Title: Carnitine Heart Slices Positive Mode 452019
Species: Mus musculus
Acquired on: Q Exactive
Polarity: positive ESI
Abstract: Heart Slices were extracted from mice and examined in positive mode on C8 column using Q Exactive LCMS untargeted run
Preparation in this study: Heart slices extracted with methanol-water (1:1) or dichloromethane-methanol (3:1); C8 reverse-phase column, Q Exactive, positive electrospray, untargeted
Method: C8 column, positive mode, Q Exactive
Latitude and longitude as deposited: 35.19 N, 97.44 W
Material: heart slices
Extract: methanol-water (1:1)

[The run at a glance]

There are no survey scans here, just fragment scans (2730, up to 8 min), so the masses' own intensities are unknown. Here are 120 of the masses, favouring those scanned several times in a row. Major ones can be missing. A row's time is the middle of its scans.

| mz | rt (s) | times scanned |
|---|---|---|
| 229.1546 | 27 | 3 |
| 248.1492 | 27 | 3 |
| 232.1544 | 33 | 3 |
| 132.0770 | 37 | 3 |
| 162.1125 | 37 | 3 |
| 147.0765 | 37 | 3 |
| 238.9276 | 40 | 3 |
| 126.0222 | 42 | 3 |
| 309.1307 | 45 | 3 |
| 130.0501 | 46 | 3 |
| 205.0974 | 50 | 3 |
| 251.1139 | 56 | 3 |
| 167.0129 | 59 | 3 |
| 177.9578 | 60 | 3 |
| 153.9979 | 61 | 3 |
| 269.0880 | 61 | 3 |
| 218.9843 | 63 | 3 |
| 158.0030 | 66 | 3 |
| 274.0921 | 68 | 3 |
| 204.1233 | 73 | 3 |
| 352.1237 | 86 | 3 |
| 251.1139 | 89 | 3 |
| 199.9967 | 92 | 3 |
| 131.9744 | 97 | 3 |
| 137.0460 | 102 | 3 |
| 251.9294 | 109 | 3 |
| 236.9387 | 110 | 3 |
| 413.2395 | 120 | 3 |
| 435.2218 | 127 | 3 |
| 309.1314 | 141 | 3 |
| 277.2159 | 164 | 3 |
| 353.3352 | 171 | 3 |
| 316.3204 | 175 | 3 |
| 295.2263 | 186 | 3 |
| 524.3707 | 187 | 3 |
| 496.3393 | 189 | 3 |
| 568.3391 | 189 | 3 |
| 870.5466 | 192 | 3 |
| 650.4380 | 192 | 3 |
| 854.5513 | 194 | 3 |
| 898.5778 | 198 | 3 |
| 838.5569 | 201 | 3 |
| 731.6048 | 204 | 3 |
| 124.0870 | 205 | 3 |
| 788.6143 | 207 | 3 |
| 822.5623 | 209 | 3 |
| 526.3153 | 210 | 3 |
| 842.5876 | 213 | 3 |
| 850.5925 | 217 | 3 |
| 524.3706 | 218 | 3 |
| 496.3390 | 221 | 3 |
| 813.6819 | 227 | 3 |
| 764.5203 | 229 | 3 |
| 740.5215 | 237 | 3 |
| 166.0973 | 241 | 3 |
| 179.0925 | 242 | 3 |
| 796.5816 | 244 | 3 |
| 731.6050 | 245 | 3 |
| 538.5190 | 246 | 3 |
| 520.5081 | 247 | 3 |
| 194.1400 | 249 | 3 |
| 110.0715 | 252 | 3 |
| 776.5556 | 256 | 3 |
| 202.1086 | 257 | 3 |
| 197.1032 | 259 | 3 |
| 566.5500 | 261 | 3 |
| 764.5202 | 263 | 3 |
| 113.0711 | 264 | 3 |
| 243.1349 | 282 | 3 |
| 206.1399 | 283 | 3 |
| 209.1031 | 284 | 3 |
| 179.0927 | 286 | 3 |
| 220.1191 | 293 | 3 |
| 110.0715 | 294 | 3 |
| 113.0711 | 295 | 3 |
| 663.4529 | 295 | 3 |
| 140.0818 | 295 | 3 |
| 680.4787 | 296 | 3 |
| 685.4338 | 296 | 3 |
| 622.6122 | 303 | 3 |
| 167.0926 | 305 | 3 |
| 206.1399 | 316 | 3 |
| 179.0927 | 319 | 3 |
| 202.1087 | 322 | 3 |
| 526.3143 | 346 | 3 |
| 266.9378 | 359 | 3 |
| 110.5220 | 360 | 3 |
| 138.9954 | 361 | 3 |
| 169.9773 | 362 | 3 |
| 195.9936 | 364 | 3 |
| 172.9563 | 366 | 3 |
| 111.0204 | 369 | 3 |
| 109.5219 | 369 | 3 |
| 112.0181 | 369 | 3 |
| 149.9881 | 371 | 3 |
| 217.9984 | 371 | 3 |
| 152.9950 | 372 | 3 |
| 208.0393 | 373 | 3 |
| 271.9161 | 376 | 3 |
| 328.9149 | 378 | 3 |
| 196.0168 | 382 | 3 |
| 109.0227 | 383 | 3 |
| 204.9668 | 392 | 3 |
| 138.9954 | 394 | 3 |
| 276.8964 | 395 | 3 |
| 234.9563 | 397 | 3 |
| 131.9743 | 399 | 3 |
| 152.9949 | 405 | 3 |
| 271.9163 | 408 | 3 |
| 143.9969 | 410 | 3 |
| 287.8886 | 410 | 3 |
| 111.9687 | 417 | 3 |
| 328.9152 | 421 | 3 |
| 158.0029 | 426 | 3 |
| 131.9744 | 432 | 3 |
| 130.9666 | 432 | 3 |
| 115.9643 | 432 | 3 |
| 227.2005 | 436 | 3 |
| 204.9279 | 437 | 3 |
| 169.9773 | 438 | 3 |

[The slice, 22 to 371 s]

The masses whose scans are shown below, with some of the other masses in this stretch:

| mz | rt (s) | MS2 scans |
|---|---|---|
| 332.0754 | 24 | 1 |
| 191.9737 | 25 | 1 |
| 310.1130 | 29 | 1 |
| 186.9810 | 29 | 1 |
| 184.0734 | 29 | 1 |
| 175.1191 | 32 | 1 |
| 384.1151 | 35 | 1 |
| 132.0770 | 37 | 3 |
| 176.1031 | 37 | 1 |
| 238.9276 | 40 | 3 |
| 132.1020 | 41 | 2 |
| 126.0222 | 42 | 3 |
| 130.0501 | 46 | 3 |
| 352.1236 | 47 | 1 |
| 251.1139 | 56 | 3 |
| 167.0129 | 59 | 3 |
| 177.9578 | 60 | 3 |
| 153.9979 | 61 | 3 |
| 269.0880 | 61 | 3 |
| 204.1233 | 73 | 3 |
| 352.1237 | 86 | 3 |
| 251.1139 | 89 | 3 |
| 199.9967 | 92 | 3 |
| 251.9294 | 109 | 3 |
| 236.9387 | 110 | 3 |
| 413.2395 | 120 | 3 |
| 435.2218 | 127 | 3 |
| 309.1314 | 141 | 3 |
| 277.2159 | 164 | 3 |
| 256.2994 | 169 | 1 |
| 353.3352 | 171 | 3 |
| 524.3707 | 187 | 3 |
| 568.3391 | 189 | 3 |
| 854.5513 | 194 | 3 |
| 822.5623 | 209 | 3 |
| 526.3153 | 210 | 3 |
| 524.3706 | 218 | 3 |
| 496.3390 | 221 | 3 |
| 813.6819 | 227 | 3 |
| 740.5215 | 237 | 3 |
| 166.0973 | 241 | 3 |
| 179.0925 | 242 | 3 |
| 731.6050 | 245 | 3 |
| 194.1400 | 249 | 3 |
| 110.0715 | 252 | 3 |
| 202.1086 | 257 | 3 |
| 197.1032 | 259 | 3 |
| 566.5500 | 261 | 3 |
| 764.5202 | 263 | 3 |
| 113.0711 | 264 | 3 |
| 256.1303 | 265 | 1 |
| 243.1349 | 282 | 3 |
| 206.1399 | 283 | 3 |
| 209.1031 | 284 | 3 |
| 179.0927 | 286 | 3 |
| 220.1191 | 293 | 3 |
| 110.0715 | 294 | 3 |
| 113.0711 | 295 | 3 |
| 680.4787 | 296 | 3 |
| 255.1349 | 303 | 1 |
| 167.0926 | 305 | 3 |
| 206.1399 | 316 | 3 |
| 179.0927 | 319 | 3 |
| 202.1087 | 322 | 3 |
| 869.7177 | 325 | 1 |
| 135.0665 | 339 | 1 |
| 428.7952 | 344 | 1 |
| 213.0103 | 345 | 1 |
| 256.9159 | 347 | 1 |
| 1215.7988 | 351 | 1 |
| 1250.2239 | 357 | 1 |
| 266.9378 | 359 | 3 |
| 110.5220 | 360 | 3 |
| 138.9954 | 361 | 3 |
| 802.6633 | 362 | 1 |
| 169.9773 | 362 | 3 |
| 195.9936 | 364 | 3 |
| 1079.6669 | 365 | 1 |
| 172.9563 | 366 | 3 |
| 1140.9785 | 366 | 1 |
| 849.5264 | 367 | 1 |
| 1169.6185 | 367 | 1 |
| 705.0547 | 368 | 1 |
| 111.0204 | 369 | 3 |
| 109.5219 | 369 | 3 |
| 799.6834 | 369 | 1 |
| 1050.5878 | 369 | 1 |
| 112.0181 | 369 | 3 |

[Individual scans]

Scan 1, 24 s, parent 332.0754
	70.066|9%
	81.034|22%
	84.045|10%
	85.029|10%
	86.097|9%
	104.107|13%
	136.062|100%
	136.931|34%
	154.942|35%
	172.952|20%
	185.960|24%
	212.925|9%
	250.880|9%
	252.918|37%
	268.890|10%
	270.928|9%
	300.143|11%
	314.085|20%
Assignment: [M+H]+ of C10H14N5O6P; probably Deoxyadenosine monophosphate, Nc1ncnc2c1ncn2C1CC(O)C(COP(=O)(O)O)O1 or a near isomer.
Structure candidates for C10H14N5O6P [M+H]+, most likely first: Deoxyadenosine monophosphate, Nc1ncnc2c1ncn2C1CC(O)C(COP(=O)(O)O)O1: 0.46; Nc1ncnc2c1ncn2C1CC(OP(=O)(O)O)C(CO)O1: 0.13; Nc1ncc2ncn(C3CC(O)C(COP(=O)(O)O)O3)c2n1: 0.04; not listed: 0.37
Annotated peaks: 70.066 C4H8N+; 81.034 C5H5O+; 84.045 C4H6NO+; 85.029 C4H5O2+; 86.097 C5H12N+; 172.952 C4NO5P+•

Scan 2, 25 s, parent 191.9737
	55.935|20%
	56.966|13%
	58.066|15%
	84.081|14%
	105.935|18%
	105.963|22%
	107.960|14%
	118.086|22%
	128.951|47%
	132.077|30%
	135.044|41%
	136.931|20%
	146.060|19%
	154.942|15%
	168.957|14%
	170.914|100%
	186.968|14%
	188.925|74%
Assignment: Formula: undetermined. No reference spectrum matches.

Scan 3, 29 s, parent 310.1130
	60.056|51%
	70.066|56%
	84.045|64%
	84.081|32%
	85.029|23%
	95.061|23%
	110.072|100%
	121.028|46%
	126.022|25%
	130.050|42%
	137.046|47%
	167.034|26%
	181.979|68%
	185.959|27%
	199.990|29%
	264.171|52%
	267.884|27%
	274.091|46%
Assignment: Best ion formula, uncertain: C11H20NO9+.
Annotated peaks: 70.066 C4H8N+; 84.045 C4H6NO+; 84.081 C5H10N+; 85.029 C4H5O2+; 121.028 C7H5O2+; 130.050 C5H8NO3+; 137.046 C4H9O5+; 167.034 C8H7O4+

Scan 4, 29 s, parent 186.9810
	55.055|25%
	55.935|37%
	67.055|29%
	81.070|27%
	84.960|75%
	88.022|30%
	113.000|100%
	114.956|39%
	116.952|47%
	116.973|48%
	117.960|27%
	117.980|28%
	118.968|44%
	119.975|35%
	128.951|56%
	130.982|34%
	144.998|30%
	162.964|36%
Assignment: Likely inorganic or metal-containing ion. A better scan would help confirm this.

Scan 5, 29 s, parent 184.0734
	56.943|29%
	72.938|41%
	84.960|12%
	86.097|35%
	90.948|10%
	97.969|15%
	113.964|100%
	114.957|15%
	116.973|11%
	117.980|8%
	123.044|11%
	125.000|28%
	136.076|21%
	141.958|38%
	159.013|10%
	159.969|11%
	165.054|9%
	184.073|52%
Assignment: Composition C5H15NO4P+; not identified further. A better scan would help confirm this. Some main peaks are unassigned, so the spectrum may be mixed.

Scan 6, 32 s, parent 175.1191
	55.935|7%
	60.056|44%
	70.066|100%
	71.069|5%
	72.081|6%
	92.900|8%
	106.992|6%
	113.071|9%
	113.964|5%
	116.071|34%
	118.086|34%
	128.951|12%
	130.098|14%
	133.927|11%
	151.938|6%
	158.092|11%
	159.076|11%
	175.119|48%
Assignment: Tentative: Arginine (C6H14N4O2, [M+H]+), N=C(N)NCCCC(N)C(=O)O, or a close isomer.
Annotated peaks: 70.066 C4H8N+; 72.081 C4H10N+; 116.071 C5H10NO2+; 130.098 C5H12N3O+; 158.092 C6H12N3O2+; 175.119 C6H15N4O2+ precursor

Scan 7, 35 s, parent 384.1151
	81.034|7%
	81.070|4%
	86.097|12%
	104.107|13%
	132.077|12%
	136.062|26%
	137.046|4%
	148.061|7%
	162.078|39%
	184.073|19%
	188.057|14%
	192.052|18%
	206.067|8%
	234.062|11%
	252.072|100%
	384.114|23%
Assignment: [M+H]+ of C14H17N5O8. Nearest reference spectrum S-N6-succinyladenosine, O=C(O)CC(Nc1ncnc2c1ncn2C1OC(CO)C(O)C1O)C(=O)O; the fit is partial, so an isomer is as likely.
Annotated peaks: 192.052 C7H6N5O2+; 384.114 C14H18N5O8+ precursor

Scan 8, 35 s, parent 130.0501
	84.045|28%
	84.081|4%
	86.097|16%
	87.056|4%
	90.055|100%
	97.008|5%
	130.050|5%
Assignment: Composition C5H8NO3+; not identified further.
Structure candidates for C5H7NO3 [M+H]+, most likely first: Pyroglutamic acid, O=C1CCC(C(=O)O)N1: 0.13; not listed: 0.87
Annotated peaks: 84.045 C4H6NO+; 130.050 C5H8NO3+ precursor

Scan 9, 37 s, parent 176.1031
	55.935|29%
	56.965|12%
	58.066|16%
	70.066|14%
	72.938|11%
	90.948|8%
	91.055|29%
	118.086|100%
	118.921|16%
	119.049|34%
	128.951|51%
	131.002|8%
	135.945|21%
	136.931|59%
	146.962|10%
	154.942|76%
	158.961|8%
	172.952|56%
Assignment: Low-mass fragments fit 118.086 C5H12NO2+, 70.066 C4H8N+, 58.066 C3H8N+. Formula: undetermined. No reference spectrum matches.

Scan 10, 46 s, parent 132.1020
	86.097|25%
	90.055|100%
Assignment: C6H14NO2+; most likely C6H13NO2 as [M+H]+. No structure assigned.
Structure candidates for C6H13NO2 [M+H]+, most likely first: 2-(propan-2-ylamino)propanoic acid, CC(C)NC(C)C(=O)O: 0.05; Leucine, CC(C)CC(N)C(=O)O: 0.05; not listed: 0.90
Annotated peaks: 86.097 C5H12N+; 90.055 C3H8NO2+

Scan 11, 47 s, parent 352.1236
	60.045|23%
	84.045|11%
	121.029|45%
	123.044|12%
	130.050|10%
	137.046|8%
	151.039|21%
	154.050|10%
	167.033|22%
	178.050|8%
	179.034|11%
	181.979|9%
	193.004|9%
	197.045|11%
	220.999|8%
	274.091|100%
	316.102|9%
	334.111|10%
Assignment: C13H22NO10+; most likely C13H21NO10 as [M+H]+. No structure assigned.
Structure candidates for C13H21NO10 [M+H]+, most likely first: N-Acetyl-9-O-acetylneuraminic acid, CC(=O)NC1C(O)CC(O)(C(=O)O)OC1C(O)C(O)COC(C)=O: 0.12; CC(=O)NC1C(OC(C)=O)CC(O)(C(=O)O)OC1C(O)C(O)CO: 0.06; 7-O-Acetyl-N-acetylneuraminic acid, CC(=O)NC1C(O)CC(O)(C(=O)O)OC1C(OC(C)=O)C(O)CO: 0.05; not listed: 0.77
Annotated peaks: 60.045 C2H6NO+; 84.045 C4H6NO+; 121.029 C7H5O2+; 123.044 C7H7O2+; 130.050 C5H8NO3+; 137.046 C4H9O5+; 151.039 C8H7O3+; 154.050 C7H8NO3+; 167.033 C8H7O4+; 178.050 C9H8NO3+; 179.034 C9H7O4+; 316.102 C13H18NO8+

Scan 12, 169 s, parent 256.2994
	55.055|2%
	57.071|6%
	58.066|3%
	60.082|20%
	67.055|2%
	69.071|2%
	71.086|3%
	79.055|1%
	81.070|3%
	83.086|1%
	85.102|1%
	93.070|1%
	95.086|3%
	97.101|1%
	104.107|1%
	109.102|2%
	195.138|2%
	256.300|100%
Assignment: [M]+ of C17H38N; probably Trimethyltetradecylammonium, CCCCCCCCCCCCCC[N+](C)(C)C or a near isomer. Likely class: Organonitrogen compounds.
Annotated peaks: 55.055 C4H7+; 57.071 C4H9+; 58.066 C3H8N+; 60.082 C3H10N+; 69.071 C5H9+; 71.086 C5H11+; 83.086 C6H11+; 85.102 C6H13+; 97.101 C7H13+; 256.300 C17H38N+ precursor

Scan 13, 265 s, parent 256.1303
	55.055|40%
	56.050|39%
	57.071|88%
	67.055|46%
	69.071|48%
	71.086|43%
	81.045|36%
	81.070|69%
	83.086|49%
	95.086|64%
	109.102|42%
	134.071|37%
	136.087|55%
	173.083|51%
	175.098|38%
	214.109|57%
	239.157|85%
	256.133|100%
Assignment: Low-mass fragments fit 136.087 C7H10N3+, 134.071 C7H8N3+, 109.102 C8H13+, 95.086 C7H11+, 83.086 C6H11+, 81.070 C6H9+, 81.045 C4H5N2+, 71.086 C5H11+, 69.071 C5H9+, 67.055 C5H7+, 57.071 C4H9+, 56.050 C3H6N+, 55.055 C4H7+. Formula: undetermined. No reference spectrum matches.

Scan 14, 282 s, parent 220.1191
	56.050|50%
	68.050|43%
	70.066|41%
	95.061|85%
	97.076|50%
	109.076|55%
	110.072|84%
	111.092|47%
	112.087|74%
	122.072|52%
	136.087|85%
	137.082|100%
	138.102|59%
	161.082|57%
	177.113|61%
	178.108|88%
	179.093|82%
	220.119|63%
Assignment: Best ion formula, uncertain: C10H14N5O+.
Annotated peaks: 56.050 C3H6N+; 68.050 C4H6N+; 70.066 C4H8N+; 95.061 C5H7N2+; 97.076 C5H9N2+; 109.076 C6H9N2+; 110.072 C5H8N3+; 111.092 C6H11N2+; 112.087 C5H10N3+; 122.072 C6H8N3+; 136.087 C7H10N3+; 137.082 C6H9N4+; 138.102 C7H12N3+; 161.082 C8H9N4+; 178.108 C8H12N5+; 179.093 C8H11N4O+; 220.119 C10H14N5O+ precursor

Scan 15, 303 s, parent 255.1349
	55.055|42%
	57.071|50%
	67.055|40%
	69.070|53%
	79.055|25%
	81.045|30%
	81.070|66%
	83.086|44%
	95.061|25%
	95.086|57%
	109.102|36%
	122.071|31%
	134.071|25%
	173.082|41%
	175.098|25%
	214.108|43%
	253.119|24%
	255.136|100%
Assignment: Low-mass fragments fit 134.071 C7H8N3+, 122.071 C6H8N3+, 109.102 C8H13+, 95.086 C7H11+, 95.061 C5H7N2+, 83.086 C6H11+, 81.070 C6H9+, 81.045 C4H5N2+, 79.055 C6H7+, 69.070 C5H9+, 67.055 C5H7+, 57.071 C4H9+, 55.055 C4H7+. Tentative formulas, best first: C13H15N6+, score 0.47. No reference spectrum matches.

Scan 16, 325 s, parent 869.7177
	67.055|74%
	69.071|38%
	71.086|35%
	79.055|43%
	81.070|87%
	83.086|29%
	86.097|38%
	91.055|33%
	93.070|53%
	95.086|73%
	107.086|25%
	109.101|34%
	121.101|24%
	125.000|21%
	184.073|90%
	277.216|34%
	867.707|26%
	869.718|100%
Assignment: Low-mass fragments fit 121.101 C9H13+, 109.101 C8H13+, 107.086 C8H11+, 95.086 C7H11+, 93.070 C7H9+, 91.055 C7H7+, 86.097 C5H12N+, 83.086 C6H11+, 81.070 C6H9+, 79.055 C6H7+, 71.086 C5H11+, 69.071 C5H9+, 67.055 C5H7+. Commonly read as 91.055 (benzyl or tropylium), though other structures fit. Formula: undetermined. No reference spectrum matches.

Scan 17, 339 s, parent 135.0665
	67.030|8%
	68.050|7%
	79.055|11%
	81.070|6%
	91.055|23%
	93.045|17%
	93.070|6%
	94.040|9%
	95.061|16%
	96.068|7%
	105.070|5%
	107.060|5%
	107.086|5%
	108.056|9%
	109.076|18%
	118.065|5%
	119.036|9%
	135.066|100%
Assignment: Best ion formula, uncertain: C6H7N4+.

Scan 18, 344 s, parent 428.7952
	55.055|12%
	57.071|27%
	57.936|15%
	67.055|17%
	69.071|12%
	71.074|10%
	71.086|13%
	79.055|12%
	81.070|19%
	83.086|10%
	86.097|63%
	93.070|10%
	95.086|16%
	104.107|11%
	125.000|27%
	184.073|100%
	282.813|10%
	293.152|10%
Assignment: Low-mass fragments fit 104.107 C5H14NO+, 95.086 C7H11+, 93.070 C7H9+, 86.097 C5H12N+, 83.086 C6H11+, 81.070 C6H9+, 79.055 C6H7+, 71.086 C5H11+, 69.071 C5H9+, 67.055 C5H7+, 57.071 C4H9+, 55.055 C4H7+. Formula: undetermined. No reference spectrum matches.

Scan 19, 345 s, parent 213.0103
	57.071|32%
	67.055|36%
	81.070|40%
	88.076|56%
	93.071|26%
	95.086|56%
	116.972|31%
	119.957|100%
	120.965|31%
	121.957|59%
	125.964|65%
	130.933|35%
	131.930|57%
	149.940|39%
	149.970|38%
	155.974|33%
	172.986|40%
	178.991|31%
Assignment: Formula: undetermined. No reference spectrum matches.

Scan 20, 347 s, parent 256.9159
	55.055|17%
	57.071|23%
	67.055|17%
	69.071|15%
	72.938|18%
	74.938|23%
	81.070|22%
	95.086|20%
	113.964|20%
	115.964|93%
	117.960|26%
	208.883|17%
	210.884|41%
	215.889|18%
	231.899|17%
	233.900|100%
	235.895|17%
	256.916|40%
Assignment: Low-mass fragments fit 55.055 C4H7+. Formula: undetermined. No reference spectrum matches.

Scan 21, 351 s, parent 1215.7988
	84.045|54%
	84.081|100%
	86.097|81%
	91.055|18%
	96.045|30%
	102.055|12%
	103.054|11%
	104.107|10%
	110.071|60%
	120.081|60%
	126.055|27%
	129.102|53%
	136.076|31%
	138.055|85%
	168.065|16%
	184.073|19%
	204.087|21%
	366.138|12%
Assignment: Low-mass fragments fit 126.055 C6H8NO2+, 120.081 C8H10N+, 110.071 C5H8N3+, 104.107 C5H14NO+, 103.054 C8H7+, 102.055 C4H8NO2+, 96.045 C5H6NO+, 91.055 C7H7+, 86.097 C5H12N+, 84.081 C5H10N+, 84.045 C4H6NO+. Commonly read as 120.081 (phenylalanine immonium), 110.071 (histidine immonium), 91.055 (benzyl or tropylium), though other structures fit. Formula: undetermined. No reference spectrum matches.

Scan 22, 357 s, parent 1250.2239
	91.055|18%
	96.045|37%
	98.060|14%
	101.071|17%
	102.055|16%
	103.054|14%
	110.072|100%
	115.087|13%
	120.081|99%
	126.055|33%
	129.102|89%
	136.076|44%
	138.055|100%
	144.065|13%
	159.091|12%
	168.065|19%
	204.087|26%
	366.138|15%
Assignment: Low-mass fragments fit 144.065 C6H10NO3+, 126.055 C6H8NO2+, 120.081 C8H10N+, 115.087 C5H11N2O+, 110.072 C5H8N3+, 103.054 C8H7+, 102.055 C4H8NO2+, 101.071 C4H9N2O+, 98.060 C5H8NO+, 96.045 C5H6NO+, 91.055 C7H7+. Commonly read as 120.081 (phenylalanine immonium), 110.072 (histidine immonium), 91.055 (benzyl or tropylium), though other structures fit. Formula: undetermined. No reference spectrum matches.

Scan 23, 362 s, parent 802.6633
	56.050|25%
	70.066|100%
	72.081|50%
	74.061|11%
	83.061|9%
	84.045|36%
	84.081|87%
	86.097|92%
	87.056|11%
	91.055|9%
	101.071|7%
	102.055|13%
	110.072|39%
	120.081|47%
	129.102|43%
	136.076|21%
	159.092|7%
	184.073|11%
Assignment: Low-mass fragments fit 159.092 C10H11N2+, 136.076 C8H10NO+, 120.081 C8H10N+, 110.072 C5H8N3+, 102.055 C4H8NO2+, 101.071 C4H9N2O+, 91.055 C7H7+, 87.056 C3H7N2O+, 86.097 C5H12N+, 84.081 C5H10N+, 84.045 C4H6NO+, 83.061 C4H7N2+, 74.061 C3H8NO+, 72.081 C4H10N+, 70.066 C4H8N+, 56.050 C3H6N+. Commonly read as 136.076 (tyrosine immonium), 120.081 (phenylalanine immonium), 110.072 (histidine immonium), though other structures fit. Formula: undetermined. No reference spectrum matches.

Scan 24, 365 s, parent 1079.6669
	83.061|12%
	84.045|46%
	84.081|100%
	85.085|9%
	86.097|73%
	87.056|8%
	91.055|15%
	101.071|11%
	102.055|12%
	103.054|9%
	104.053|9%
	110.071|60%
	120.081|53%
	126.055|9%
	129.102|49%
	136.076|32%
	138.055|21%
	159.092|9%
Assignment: Low-mass fragments fit 159.092 C10H11N2+, 120.081 C8H10N+, 110.071 C5H8N3+, 103.054 C8H7+, 102.055 C4H8NO2+, 101.071 C4H9N2O+, 91.055 C7H7+, 87.056 C3H7N2O+, 86.097 C5H12N+, 84.081 C5H10N+, 84.045 C4H6NO+, 83.061 C4H7N2+. Commonly read as 120.081 (phenylalanine immonium), 110.071 (histidine immonium), 86.097 (leucine or isoleucine immonium), though other structures fit. Formula: undetermined. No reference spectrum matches.

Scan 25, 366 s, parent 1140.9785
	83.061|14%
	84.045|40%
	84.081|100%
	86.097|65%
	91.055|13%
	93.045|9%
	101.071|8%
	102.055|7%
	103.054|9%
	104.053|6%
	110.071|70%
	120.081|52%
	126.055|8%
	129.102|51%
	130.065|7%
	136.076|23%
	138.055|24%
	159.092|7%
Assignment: Low-mass fragments fit 159.092 C10H11N2+, 130.065 C9H8N+, 120.081 C8H10N+, 110.071 C5H8N3+, 103.054 C8H7+, 102.055 C4H8NO2+, 101.071 C4H9N2O+, 93.045 C5H5N2+, 91.055 C7H7+, 86.097 C5H12N+, 84.081 C5H10N+, 84.045 C4H6NO+, 83.061 C4H7N2+. Commonly read as 120.081 (phenylalanine immonium), 110.071 (histidine immonium), 86.097 (leucine or isoleucine immonium), though other structures fit. Formula: undetermined. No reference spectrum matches.

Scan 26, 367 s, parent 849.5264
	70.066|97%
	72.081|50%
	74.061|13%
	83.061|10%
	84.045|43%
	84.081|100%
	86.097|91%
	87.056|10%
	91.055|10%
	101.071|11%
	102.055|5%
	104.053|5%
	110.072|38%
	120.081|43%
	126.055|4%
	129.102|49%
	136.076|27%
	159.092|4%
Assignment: Low-mass fragments fit 120.081 C8H10N+, 110.072 C5H8N3+, 101.071 C4H9N2O+, 91.055 C7H7+, 87.056 C3H7N2O+, 86.097 C5H12N+, 84.081 C5H10N+, 84.045 C4H6NO+, 83.061 C4H7N2+, 74.061 C3H8NO+, 72.081 C4H10N+, 70.066 C4H8N+. Commonly read as 120.081 (phenylalanine immonium), 110.072 (histidine immonium), 86.097 (leucine or isoleucine immonium), though other structures fit. Formula: undetermined. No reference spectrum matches.

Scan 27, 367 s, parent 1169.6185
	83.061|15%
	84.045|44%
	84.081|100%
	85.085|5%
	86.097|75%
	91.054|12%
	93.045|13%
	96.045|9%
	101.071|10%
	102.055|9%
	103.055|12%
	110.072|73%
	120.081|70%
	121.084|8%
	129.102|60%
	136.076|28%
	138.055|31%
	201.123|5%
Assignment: Low-mass fragments fit 136.076 C8H10NO+, 120.081 C8H10N+, 110.072 C5H8N3+, 103.055 C8H7+, 102.055 C4H8NO2+, 101.071 C4H9N2O+, 96.045 C5H6NO+, 93.045 C5H5N2+, 91.054 C7H7+, 86.097 C5H12N+, 84.081 C5H10N+, 84.045 C4H6NO+, 83.061 C4H7N2+. Commonly read as 136.076 (tyrosine immonium), 120.081 (phenylalanine immonium), 110.072 (histidine immonium), though other structures fit. Formula: undetermined. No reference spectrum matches.

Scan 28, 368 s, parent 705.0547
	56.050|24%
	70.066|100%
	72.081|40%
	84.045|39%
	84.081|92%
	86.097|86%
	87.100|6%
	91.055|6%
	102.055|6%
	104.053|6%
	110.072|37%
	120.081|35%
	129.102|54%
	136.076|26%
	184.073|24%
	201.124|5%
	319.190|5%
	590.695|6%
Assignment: Low-mass fragments fit 120.081 C8H10N+, 110.072 C5H8N3+, 102.055 C4H8NO2+, 91.055 C7H7+, 86.097 C5H12N+, 84.081 C5H10N+, 84.045 C4H6NO+, 72.081 C4H10N+, 70.066 C4H8N+, 56.050 C3H6N+. Commonly read as 120.081 (phenylalanine immonium), 110.072 (histidine immonium), 84.081 (lysine or pipecolate immonium), though other structures fit. Formula: undetermined. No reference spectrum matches.

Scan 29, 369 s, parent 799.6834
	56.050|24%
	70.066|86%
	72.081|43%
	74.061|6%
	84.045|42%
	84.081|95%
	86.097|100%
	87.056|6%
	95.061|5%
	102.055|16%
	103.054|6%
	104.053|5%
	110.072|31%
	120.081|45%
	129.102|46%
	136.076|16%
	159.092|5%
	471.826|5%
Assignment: Low-mass fragments fit 136.076 C8H10NO+, 120.081 C8H10N+, 103.054 C8H7+, 102.055 C4H8NO2+, 87.056 C3H7N2O+, 86.097 C5H12N+, 84.081 C5H10N+, 84.045 C4H6NO+, 74.061 C3H8NO+, 72.081 C4H10N+, 70.066 C4H8N+, 56.050 C3H6N+. Commonly read as 136.076 (tyrosine immonium), 120.081 (phenylalanine immonium), 86.097 (leucine or isoleucine immonium), though other structures fit. Formula: undetermined. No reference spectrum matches.

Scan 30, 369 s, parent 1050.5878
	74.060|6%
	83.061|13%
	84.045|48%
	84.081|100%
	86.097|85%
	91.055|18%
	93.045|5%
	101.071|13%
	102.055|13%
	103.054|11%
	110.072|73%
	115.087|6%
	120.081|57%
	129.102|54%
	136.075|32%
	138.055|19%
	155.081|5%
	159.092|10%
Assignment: Low-mass fragments fit 159.092 C10H11N2+, 138.055 C7H8NO2+, 120.081 C8H10N+, 115.087 C5H11N2O+, 110.072 C5H8N3+, 103.054 C8H7+, 102.055 C4H8NO2+, 101.071 C4H9N2O+, 93.045 C5H5N2+, 91.055 C7H7+, 86.097 C5H12N+, 84.081 C5H10N+, 84.045 C4H6NO+, 83.061 C4H7N2+, 74.060 C3H8NO+. Commonly read as 120.081 (phenylalanine immonium), 110.072 (histidine immonium), 91.055 (benzyl or tropylium), though other structures fit. Formula: undetermined. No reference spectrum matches.

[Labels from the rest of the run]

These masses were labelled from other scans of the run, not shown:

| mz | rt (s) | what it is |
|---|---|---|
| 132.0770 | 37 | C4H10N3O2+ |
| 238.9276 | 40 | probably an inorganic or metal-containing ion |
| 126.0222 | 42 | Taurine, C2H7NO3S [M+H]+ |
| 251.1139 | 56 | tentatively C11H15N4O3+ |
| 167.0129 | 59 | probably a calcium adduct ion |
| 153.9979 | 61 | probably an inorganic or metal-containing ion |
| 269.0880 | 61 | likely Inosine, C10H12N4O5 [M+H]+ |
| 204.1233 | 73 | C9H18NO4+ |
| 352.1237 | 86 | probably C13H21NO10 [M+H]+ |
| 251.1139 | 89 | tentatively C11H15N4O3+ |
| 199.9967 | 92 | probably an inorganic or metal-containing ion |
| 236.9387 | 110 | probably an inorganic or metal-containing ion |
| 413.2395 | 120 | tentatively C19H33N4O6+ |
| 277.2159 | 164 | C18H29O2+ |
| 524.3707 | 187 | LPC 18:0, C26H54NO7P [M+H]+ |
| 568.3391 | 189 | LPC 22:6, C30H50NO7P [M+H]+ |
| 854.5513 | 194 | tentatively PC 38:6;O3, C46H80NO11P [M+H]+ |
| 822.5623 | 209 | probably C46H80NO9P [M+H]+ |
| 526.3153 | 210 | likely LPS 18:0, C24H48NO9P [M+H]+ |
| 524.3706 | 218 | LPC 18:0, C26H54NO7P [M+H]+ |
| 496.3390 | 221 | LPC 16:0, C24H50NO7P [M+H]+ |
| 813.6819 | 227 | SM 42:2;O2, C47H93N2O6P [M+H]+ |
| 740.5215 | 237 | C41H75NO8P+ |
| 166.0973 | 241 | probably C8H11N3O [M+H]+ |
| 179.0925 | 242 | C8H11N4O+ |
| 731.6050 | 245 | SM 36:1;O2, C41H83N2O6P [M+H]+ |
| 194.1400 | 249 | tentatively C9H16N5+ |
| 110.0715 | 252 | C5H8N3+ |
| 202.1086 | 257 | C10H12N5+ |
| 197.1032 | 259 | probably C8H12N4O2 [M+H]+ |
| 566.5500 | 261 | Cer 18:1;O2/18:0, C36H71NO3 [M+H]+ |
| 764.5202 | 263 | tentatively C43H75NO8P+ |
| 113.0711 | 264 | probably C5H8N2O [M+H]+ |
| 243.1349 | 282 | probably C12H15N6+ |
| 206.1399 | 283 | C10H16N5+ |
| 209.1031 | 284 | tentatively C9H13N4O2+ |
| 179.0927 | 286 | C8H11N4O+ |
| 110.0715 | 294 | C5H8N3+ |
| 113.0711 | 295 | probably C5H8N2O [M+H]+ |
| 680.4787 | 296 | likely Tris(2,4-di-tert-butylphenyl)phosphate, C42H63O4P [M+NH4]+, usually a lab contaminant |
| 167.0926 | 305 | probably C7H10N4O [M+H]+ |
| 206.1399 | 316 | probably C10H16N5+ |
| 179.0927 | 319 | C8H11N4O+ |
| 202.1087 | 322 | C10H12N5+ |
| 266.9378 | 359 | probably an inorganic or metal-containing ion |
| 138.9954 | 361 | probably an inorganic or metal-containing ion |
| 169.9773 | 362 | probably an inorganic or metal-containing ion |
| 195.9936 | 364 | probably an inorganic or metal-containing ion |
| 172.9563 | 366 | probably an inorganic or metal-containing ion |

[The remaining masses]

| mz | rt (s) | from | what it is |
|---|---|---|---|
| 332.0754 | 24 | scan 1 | likely Deoxyadenosine monophosphate or an isomer, C10H14N5O6P [M+H]+ |
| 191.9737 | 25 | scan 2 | not assigned |
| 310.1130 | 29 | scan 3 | tentatively C11H20NO9+ |
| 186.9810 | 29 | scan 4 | probably an inorganic or metal-containing ion |
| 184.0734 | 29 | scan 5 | probably C5H15NO4P+ (the spectrum may be mixed) |
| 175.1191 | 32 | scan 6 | tentatively Arginine or an isomer, C6H14N4O2 [M+H]+ |
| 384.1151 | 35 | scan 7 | tentatively S-N6-succinyladenosine or an isomer, C14H17N5O8 [M+H]+ |
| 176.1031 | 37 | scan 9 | not assigned |
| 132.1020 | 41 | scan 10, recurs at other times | probably C6H13NO2 [M+H]+ (perhaps background, or a peak's tail) |
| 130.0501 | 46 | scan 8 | C5H8NO3+ |
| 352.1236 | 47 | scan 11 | probably C13H21NO10 [M+H]+ |
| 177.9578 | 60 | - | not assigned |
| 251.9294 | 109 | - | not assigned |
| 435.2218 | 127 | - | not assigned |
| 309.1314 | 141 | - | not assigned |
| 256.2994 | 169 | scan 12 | likely Trimethyltetradecylammonium or an isomer, C17H38N [M]+, usually a lab contaminant |
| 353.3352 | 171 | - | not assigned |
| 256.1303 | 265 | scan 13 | not assigned |
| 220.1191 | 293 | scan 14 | tentatively C10H14N5O+ |
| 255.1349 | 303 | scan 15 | not assigned |
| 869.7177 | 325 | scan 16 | not assigned |
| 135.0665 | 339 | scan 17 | tentatively C6H7N4+ |
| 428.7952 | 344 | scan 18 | not assigned |
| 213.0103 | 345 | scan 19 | not assigned |
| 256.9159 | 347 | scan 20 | not assigned |
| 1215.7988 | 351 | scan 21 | not assigned |
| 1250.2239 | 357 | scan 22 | not assigned |
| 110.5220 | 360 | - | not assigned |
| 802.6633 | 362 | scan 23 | not assigned |
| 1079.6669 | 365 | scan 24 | not assigned |
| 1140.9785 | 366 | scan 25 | not assigned |
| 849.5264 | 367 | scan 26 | not assigned |
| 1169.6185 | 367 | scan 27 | not assigned |
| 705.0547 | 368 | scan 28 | not assigned |
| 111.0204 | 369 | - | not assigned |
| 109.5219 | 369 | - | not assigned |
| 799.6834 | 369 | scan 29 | not assigned |
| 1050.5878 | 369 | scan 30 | not assigned |
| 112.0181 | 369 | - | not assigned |